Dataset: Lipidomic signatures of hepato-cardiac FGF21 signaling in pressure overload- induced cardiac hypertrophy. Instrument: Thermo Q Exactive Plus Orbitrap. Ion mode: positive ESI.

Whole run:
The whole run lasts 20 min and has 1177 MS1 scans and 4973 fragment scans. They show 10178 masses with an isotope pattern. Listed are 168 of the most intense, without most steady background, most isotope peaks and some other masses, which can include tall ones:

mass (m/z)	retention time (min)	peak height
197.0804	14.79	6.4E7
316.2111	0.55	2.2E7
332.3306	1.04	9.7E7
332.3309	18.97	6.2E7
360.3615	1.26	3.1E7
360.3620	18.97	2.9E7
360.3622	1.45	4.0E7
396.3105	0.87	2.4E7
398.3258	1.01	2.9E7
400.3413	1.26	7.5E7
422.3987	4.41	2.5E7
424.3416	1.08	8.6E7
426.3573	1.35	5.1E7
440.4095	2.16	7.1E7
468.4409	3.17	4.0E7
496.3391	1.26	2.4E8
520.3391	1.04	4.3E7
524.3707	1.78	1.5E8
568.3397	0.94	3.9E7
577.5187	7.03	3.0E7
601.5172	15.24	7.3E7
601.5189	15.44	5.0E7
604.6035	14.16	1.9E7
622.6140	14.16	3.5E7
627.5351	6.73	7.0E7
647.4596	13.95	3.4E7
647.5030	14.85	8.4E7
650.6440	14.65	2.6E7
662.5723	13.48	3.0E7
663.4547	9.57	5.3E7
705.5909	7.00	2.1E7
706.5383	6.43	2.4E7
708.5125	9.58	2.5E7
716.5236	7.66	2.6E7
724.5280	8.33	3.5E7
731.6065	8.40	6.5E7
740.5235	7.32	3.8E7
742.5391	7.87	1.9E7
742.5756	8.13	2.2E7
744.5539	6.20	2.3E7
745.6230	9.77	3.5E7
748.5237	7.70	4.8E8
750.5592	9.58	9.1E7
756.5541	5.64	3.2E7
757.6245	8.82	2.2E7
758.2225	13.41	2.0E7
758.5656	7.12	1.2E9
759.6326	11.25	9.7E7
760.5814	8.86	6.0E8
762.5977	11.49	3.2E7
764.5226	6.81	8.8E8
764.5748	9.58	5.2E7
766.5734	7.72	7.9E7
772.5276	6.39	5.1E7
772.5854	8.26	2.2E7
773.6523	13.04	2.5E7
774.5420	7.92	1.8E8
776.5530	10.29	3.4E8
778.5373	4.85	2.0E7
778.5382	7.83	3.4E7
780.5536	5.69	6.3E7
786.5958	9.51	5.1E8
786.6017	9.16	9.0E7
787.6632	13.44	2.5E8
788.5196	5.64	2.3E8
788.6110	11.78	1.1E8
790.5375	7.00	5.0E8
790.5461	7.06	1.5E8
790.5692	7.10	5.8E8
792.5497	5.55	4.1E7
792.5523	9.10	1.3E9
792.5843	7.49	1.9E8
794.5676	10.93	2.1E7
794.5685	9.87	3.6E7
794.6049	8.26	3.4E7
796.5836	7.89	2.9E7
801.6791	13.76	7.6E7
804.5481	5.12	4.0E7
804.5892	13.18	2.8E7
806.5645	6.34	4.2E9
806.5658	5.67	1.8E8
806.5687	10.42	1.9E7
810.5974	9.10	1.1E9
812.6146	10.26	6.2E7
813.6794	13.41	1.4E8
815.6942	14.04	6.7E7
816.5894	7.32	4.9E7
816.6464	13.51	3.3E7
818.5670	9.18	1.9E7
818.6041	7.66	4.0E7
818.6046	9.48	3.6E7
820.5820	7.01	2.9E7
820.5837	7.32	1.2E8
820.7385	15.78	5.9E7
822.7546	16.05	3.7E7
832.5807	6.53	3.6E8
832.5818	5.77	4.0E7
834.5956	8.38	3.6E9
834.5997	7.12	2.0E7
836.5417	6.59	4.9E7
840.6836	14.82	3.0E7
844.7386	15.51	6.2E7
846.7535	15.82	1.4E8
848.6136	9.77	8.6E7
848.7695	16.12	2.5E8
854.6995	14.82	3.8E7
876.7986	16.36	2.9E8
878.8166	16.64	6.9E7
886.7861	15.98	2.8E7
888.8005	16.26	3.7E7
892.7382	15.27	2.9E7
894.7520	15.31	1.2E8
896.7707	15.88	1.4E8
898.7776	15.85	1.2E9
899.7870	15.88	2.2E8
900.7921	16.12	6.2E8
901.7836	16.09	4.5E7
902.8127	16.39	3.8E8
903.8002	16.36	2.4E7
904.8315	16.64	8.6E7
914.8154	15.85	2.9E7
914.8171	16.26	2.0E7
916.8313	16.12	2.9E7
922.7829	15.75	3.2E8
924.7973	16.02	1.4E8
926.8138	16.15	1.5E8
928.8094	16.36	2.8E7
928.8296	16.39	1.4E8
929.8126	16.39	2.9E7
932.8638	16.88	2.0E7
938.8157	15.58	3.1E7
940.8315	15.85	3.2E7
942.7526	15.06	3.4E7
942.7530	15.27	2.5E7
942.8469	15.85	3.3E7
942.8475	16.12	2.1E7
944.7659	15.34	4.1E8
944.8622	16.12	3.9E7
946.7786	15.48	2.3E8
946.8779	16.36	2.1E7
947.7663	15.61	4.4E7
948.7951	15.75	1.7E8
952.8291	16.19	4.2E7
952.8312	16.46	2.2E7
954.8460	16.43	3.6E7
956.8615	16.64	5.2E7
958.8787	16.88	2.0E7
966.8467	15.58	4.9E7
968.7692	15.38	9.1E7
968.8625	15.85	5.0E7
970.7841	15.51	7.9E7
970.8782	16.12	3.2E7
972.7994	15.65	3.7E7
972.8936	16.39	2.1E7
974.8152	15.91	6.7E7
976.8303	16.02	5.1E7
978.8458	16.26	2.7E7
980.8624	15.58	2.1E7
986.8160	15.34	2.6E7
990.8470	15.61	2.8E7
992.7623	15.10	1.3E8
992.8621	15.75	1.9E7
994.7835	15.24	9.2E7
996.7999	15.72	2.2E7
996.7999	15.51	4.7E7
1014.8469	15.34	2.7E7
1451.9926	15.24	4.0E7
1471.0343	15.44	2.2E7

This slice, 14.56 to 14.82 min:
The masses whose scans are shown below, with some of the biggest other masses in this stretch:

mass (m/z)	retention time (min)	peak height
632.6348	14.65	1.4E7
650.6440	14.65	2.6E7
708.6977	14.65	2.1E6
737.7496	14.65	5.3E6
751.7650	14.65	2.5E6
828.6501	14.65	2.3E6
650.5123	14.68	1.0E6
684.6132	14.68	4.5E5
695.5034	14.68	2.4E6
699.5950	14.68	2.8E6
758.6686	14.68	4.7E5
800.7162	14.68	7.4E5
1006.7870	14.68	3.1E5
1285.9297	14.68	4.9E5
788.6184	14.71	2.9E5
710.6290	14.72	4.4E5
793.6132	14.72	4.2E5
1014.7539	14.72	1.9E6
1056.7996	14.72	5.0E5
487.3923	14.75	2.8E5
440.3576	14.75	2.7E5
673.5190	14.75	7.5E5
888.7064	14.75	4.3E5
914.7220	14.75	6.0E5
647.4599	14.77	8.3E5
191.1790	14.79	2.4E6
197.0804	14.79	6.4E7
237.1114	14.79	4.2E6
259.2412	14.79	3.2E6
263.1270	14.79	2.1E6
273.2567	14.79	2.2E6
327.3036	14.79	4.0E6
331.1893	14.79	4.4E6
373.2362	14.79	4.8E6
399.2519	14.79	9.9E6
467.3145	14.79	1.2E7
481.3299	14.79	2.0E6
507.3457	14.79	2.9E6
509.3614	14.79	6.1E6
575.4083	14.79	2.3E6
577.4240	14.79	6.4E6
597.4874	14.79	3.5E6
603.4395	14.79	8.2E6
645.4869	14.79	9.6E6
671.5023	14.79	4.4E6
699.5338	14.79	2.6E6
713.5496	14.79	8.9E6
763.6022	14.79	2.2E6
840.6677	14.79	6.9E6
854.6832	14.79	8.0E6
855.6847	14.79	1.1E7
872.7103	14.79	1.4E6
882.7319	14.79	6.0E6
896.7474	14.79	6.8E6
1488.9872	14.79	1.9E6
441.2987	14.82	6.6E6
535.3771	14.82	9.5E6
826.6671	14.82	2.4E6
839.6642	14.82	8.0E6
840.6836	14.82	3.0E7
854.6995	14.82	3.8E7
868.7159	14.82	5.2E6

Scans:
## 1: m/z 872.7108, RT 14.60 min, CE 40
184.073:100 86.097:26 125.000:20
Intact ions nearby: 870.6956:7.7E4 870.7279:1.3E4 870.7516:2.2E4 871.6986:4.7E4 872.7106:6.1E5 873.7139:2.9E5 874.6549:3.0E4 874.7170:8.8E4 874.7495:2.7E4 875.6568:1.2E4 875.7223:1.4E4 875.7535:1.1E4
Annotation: PC 42:1, C50H98NO8P, [M+H]+; phosphatidylcholine by its class-specific fragments.
Peak formulas, by exact mass: m/z 86.097 C5H12N+ | m/z 125.000 C2H6O4P+ | m/z 184.073 C5H15NO4P+

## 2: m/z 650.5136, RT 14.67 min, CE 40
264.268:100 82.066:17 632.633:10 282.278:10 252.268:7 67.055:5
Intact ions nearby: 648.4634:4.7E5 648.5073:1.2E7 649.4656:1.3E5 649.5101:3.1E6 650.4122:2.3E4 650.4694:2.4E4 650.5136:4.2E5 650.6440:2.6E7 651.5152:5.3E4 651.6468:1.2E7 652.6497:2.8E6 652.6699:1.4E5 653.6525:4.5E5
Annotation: Low-mass fragments fit 82.066 C5H8N+. Formula candidates: C42H68NO4+, score 0.43; C35H73NO7P+, score 0.19. The spectrum may be mixed.

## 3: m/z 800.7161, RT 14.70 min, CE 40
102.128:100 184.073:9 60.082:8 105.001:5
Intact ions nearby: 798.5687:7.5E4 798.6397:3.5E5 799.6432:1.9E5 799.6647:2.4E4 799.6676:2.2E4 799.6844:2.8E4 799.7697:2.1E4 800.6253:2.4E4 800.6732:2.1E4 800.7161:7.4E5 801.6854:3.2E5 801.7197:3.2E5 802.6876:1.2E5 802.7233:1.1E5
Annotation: Low-mass fragments fit 102.128 C6H16N+, 60.082 C3H10N+.

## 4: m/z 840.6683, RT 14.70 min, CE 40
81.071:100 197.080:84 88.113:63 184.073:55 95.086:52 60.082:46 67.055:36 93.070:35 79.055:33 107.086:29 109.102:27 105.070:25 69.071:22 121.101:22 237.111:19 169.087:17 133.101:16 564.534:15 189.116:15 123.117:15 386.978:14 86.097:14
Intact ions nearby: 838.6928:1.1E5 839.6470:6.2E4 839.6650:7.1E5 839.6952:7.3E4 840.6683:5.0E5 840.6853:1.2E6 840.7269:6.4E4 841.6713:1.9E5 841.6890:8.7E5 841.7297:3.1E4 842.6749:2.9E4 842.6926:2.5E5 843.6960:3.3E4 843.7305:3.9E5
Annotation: Low-mass fragments fit 133.101 C10H13+, 123.117 C9H15+, 121.101 C9H13+, 109.102 C8H13+, 107.086 C8H11+, 105.070 C8H9+, 95.086 C7H11+, 93.070 C7H9+, 88.113 C5H14N+, 86.097 C5H12N+, 81.071 C6H9+, 79.055 C6H7+, 69.071 C5H9+, 67.055 C5H7+, 60.082 C3H10N+. The spectrum may be mixed.

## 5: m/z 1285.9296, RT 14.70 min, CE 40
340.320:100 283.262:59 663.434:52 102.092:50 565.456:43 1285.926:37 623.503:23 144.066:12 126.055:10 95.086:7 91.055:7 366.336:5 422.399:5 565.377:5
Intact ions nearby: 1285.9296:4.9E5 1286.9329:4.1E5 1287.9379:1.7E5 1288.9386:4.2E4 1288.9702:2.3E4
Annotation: Low-mass fragments fit 144.066 C6H10NO3+, 95.086 C7H11+, 91.055 C7H7+.

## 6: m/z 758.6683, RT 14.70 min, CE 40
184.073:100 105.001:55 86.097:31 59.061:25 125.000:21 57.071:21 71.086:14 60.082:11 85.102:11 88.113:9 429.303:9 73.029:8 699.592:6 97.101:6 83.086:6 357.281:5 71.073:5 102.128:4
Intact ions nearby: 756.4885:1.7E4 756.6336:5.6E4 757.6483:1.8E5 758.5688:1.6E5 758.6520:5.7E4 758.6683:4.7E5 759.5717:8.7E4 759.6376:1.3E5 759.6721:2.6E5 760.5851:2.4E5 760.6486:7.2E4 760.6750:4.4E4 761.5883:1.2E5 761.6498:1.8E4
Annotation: Low-mass fragments fit 97.101 C7H13+, 88.113 C5H14N+, 86.097 C5H12N+, 85.102 C6H13+, 83.086 C6H11+, 73.029 C3H5O2+, 71.086 C5H11+, 60.082 C3H10N+, 59.061 C2H7N2+, 57.071 C4H9+.

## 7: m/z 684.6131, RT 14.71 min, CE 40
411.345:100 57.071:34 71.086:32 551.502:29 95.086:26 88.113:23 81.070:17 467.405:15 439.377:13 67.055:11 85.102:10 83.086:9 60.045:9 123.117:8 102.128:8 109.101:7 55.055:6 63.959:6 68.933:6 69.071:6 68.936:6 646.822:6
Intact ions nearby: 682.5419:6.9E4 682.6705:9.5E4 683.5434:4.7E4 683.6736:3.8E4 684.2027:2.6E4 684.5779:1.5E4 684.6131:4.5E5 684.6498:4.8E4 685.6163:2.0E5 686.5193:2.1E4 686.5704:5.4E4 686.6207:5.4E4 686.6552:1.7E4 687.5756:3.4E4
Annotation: Ion formula C41H82NO6+; adduct and structure open.
Peak formulas, by exact mass: m/z 55.055 C4H7+ | m/z 57.071 C4H9+ | m/z 67.055 C5H7+ | m/z 69.071 C5H9+ | m/z 71.086 C5H11+ | m/z 81.070 C6H9+ | m/z 83.086 C6H11+ | m/z 85.102 C6H13+ | m/z 95.086 C7H11+ | m/z 109.101 C8H13+ | m/z 123.117 C9H15+ | m/z 551.502 C35H67O4+

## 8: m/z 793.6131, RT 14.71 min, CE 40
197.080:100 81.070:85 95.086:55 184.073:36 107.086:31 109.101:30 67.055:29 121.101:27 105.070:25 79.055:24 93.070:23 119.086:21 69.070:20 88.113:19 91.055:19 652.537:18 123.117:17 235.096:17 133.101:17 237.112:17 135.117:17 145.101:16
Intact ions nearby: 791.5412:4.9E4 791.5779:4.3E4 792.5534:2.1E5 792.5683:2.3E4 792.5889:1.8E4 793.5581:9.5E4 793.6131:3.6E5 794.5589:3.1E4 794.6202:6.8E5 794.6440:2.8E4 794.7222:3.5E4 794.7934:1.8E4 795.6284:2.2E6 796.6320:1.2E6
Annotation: Low-mass fragments fit 135.117 C10H15+, 133.101 C10H13+, 123.117 C9H15+, 121.101 C9H13+, 119.086 C9H11+, 109.101 C8H13+, 107.086 C8H11+, 105.070 C8H9+, 95.086 C7H11+, 93.070 C7H9+, 91.055 C7H7+, 88.113 C5H14N+, 81.070 C6H9+, 79.055 C6H7+, 69.070 C5H9+, 67.055 C5H7+. Possible markers: 91.055 (benzyl or tropylium).

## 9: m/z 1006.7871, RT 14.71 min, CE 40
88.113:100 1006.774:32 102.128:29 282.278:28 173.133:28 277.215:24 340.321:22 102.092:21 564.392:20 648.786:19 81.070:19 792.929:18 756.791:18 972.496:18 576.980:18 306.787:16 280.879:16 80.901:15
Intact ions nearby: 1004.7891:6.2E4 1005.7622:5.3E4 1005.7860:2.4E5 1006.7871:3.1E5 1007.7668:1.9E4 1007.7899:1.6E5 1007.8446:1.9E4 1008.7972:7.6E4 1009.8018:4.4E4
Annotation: Low-mass fragments fit 173.133 C13H17+, 102.128 C6H16N+, 102.092 C5H12NO+, 88.113 C5H14N+, 81.070 C6H9+.

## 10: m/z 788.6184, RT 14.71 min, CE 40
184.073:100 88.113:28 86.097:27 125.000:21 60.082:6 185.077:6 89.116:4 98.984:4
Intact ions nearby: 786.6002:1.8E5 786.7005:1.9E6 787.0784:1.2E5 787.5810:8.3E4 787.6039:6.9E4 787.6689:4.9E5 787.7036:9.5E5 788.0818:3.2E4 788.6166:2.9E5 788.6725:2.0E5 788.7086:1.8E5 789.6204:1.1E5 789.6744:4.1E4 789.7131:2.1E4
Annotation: [M+H]+ of PC 36:1, C44H86NO8P.
Peak formulas, by exact mass: m/z 60.082 C3H10N+ | m/z 86.097 C5H12N+ | m/z 88.113 C5H14N+ | m/z 98.984 H4O4P+ | m/z 125.000 C2H6O4P+ | m/z 184.073 C5H15NO4P+

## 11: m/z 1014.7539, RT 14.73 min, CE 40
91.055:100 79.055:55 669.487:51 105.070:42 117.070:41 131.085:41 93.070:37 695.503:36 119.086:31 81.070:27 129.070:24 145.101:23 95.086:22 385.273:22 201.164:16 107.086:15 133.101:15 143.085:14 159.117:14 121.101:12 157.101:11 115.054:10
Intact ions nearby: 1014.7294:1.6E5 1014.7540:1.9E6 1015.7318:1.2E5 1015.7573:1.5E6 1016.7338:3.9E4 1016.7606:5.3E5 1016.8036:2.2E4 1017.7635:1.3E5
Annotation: Best ion formula, uncertain: C67H100NO6+.
Peak formulas, by exact mass: m/z 79.055 C6H7+ | m/z 81.070 C6H9+ | m/z 91.055 C7H7+ | m/z 93.070 C7H9+ | m/z 95.086 C7H11+ | m/z 105.070 C8H9+ | m/z 107.086 C8H11+ | m/z 115.054 C9H7+ | m/z 117.070 C9H9+ | m/z 119.086 C9H11+ | m/z 121.101 C9H13+ | m/z 129.070 C10H9+ | m/z 131.085 C10H11+ | m/z 133.101 C10H13+ | m/z 143.085 C11H11+ | m/z 145.101 C11H13+ | m/z 157.101 C12H13+ | m/z 159.117 C12H15+ | m/z 201.164 C15H21+ | m/z 385.273 C25H37O3+ | m/z 669.487 C45H65O4+ | m/z 695.503 C47H67O4+

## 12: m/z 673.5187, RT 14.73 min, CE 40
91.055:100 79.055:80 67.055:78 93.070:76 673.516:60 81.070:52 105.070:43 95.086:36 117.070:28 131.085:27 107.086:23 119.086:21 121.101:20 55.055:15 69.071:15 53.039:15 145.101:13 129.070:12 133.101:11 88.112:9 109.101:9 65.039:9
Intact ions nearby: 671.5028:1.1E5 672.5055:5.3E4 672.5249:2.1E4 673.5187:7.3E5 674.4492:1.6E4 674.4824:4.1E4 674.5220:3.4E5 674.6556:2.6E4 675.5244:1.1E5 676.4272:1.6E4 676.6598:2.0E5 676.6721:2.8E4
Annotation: Best ion formula, uncertain: C43H70NaO4+. Another ion of the same compound would help confirm this.
Peak formulas, by exact mass: m/z 53.039 C4H5+ | m/z 55.055 C4H7+ | m/z 65.039 C5H5+ | m/z 67.055 C5H7+ | m/z 69.071 C5H9+ | m/z 79.055 C6H7+ | m/z 81.070 C6H9+ | m/z 91.055 C7H7+ | m/z 93.070 C7H9+ | m/z 95.086 C7H11+ | m/z 105.070 C8H9+ | m/z 107.086 C8H11+ | m/z 109.101 C8H13+ | m/z 117.070 C9H9+ | m/z 119.086 C9H11+ | m/z 121.101 C9H13+ | m/z 129.070 C10H9+ | m/z 131.085 C10H11+ | m/z 133.101 C10H13+ | m/z 145.101 C11H13+ | m/z 673.516 precursor

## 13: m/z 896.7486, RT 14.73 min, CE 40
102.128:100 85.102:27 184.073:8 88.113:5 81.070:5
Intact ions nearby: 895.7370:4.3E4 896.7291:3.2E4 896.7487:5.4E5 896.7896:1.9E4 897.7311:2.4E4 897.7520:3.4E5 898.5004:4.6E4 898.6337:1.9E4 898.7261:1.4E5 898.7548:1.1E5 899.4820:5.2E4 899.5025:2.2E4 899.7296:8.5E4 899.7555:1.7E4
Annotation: Low-mass fragments fit 102.128 C6H16N+, 88.113 C5H14N+, 85.102 C6H13+.

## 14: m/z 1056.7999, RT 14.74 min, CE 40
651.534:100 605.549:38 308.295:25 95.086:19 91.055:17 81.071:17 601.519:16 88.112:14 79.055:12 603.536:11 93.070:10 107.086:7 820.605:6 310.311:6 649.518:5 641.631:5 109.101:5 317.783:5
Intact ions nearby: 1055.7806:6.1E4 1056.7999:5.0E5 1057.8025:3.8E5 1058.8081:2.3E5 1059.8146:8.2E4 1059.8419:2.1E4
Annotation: Low-mass fragments fit 107.086 C8H11+, 95.086 C7H11+, 93.070 C7H9+, 91.055 C7H7+, 88.112 C5H14N+, 81.071 C6H9+, 79.055 C6H7+. Possible markers: 91.055 (benzyl or tropylium).

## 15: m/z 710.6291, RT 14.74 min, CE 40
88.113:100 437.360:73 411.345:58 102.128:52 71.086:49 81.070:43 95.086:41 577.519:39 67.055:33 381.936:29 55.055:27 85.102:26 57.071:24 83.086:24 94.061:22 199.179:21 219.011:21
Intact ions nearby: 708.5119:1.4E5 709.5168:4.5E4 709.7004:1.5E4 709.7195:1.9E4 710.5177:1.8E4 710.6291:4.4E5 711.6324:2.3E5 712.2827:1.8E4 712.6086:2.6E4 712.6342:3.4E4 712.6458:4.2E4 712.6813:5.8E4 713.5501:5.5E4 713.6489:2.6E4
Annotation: Ion formula C43H84NO6+; adduct and structure open. Class: Glycerolipids.
Peak formulas, by exact mass: m/z 55.055 C4H7+ | m/z 57.071 C4H9+ | m/z 67.055 C5H7+ | m/z 71.086 C5H11+ | m/z 81.070 C6H9+ | m/z 83.086 C6H11+ | m/z 85.102 C6H13+ | m/z 95.086 C7H11+ | m/z 577.519 C37H69O4+

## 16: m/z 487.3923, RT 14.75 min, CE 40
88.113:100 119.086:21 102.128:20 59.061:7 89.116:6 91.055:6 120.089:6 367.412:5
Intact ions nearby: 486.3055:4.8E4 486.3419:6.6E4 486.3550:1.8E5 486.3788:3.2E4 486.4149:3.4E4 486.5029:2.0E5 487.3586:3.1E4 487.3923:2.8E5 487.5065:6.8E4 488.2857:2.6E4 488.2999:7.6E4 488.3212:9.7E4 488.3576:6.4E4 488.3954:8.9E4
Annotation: Low-mass fragments fit 119.086 C9H11+, 102.128 C6H16N+, 91.055 C7H7+, 88.113 C5H14N+, 59.061 C2H7N2+. Formula candidates: C27H55N2O3S+, score 0.47.

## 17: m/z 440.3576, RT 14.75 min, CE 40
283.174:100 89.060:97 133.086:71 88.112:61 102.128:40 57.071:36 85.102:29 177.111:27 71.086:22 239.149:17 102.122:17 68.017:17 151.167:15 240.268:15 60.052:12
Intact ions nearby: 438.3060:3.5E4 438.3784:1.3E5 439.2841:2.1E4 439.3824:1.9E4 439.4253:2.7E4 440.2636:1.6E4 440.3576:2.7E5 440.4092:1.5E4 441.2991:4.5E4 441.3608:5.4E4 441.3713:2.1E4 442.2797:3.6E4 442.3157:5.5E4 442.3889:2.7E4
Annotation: Best ion formula, uncertain: C22H50NO7+.
Peak formulas, by exact mass: m/z 57.071 C4H9+ | m/z 71.086 C5H11+ | m/z 85.102 C6H13+ | m/z 89.060 C4H9O2+ | m/z 133.086 C6H13O3+ | m/z 239.149 C10H23O6+ | m/z 240.268 C16H34N+

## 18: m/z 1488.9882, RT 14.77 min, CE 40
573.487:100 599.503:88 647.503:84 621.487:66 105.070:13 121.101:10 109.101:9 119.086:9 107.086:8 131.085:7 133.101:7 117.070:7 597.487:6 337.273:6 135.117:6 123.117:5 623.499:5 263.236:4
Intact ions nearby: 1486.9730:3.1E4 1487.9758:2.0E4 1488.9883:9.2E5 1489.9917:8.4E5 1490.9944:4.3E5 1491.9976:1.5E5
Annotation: Best ion formula, uncertain: C83H144NO17P2+. Much of the strong signal is not assigned to this ion.

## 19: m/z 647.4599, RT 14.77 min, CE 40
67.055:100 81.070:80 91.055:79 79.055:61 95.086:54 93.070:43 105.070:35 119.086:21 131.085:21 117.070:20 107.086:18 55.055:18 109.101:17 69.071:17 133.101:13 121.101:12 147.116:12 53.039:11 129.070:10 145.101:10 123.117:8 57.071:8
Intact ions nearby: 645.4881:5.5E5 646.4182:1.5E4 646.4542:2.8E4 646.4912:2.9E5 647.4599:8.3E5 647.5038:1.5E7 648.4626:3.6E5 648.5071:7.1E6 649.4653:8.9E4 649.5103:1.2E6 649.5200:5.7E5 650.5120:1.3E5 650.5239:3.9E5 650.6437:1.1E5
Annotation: Low-mass fragments fit 147.116 C11H15+, 145.101 C11H13+, 133.101 C10H13+, 131.085 C10H11+, 129.070 C10H9+, 123.117 C9H15+, 121.101 C9H13+, 119.086 C9H11+, 117.070 C9H9+, 109.101 C8H13+, 107.086 C8H11+, 105.070 C8H9+, 95.086 C7H11+, 93.070 C7H9+, 91.055 C7H7+, 81.070 C6H9+, 79.055 C6H7+, 69.071 C5H9+, 67.055 C5H7+, 57.071 C4H9+, 55.055 C4H7+, 53.039 C4H5+. Possible markers: 91.055 (benzyl or tropylium). Formula candidates: C42H64O3P+, score 0.31; C37H63N2O7+, score 0.09. The spectrum may be mixed.

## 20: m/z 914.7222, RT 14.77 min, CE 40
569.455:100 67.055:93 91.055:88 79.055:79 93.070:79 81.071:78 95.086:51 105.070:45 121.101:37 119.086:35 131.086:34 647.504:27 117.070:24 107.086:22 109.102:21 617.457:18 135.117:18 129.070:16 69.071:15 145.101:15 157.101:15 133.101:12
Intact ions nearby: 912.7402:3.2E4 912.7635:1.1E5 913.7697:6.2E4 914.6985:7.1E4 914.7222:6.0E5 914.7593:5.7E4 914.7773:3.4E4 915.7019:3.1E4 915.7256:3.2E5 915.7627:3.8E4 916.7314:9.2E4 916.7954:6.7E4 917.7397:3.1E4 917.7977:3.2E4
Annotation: Lipid: TG 56:11 (C59H92O6, [M+NH4]+).
Peak formulas, by exact mass: m/z 67.055 C5H7+ | m/z 69.071 C5H9+ | m/z 79.055 C6H7+ | m/z 81.071 C6H9+ | m/z 91.055 C7H7+ | m/z 93.070 C7H9+ | m/z 95.086 C7H11+ | m/z 105.070 C8H9+ | m/z 107.086 C8H11+ | m/z 109.102 C8H13+ | m/z 117.070 C9H9+ | m/z 119.086 C9H11+ | m/z 121.101 C9H13+ | m/z 129.070 C10H9+ | m/z 131.086 C10H11+ | m/z 133.101 C10H13+ | m/z 135.117 C10H15+ | m/z 145.101 C11H13+ | m/z 157.101 C12H13+ | m/z 569.455 C37H61O4+ | m/z 617.457 C41H61O4+ | m/z 647.504 C43H67O4+

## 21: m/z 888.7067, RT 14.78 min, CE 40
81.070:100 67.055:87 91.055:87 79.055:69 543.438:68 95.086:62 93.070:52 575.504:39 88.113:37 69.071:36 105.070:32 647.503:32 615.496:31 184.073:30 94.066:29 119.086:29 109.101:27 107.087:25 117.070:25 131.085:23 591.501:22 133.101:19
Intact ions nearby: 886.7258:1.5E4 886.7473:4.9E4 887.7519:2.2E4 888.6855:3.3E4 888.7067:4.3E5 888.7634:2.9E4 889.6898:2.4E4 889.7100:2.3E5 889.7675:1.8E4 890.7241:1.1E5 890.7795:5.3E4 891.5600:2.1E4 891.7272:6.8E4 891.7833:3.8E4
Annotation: Low-mass fragments fit 133.101 C10H13+, 119.086 C9H11+, 117.070 C9H9+, 109.101 C8H13+, 107.087 C8H11+, 105.070 C8H9+, 95.086 C7H11+, 94.066 C6H8N+, 93.070 C7H9+, 91.055 C7H7+, 88.113 C5H14N+, 81.070 C6H9+, 79.055 C6H7+, 69.071 C5H9+, 67.055 C5H7+. Possible markers: 91.055 (benzyl or tropylium).

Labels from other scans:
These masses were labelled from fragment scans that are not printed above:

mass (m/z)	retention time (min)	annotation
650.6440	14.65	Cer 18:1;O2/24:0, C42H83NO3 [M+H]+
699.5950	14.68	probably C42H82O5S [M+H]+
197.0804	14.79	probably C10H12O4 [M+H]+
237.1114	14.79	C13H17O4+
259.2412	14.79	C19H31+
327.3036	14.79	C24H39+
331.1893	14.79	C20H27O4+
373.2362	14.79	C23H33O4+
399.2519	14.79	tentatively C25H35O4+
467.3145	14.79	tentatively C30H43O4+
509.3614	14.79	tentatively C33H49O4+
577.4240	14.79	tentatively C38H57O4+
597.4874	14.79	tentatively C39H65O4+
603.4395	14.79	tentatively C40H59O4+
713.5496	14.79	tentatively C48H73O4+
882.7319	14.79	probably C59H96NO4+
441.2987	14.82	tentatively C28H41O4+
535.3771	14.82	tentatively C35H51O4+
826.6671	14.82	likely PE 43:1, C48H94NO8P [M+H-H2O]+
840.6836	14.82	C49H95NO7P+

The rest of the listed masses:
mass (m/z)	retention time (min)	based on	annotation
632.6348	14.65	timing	probably [M+H-H2O]+ of the molecule that gives 650.6440 (Cer 18:1;O2/24:0)
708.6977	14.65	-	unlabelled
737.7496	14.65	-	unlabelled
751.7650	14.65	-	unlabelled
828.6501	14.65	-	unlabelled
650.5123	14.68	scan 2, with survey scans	probably an isotope peak of 647.5037
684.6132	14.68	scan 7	C41H82NO6+
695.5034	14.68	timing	probably an in-source fragment of the molecule that gives 1014.7539 (tentatively C67H100NO6+)
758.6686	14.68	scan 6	unlabelled
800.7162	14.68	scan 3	unlabelled
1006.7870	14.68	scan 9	unlabelled
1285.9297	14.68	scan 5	unlabelled
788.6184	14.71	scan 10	PC 36:1, C44H86NO8P [M+H]+
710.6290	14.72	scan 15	C43H84NO6+
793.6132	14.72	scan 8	unlabelled
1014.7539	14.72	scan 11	tentatively C67H100NO6+
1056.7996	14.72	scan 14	unlabelled
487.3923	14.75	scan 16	unlabelled
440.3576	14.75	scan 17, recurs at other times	tentatively C22H50NO7+ (perhaps background, or a peak's tail)
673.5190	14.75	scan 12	tentatively C43H70NaO4+
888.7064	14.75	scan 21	unlabelled
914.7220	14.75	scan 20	TG 56:11, C59H92O6 [M+NH4]+
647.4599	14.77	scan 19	unlabelled
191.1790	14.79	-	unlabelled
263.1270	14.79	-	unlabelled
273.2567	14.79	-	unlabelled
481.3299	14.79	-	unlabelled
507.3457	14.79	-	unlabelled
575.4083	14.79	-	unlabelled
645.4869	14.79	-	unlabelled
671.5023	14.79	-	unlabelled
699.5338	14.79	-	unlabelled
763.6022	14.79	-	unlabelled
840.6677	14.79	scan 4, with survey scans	probably an isotope peak of 839.6642
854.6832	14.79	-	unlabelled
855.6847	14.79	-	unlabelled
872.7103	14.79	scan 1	PC 42:1, C50H98NO8P [M+H]+
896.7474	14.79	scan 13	unlabelled
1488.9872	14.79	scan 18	tentatively C83H144NO17P2+ (the spectrum may be mixed)
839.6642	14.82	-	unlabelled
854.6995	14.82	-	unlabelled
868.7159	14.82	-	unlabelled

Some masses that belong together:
- At 14.65 min, 2 masses probably come from one molecule, Cer 18:1;O2/24:0 (C42H83NO3): 650.6440 [M+H]+ and 632.6348 [M+H-H2O]+.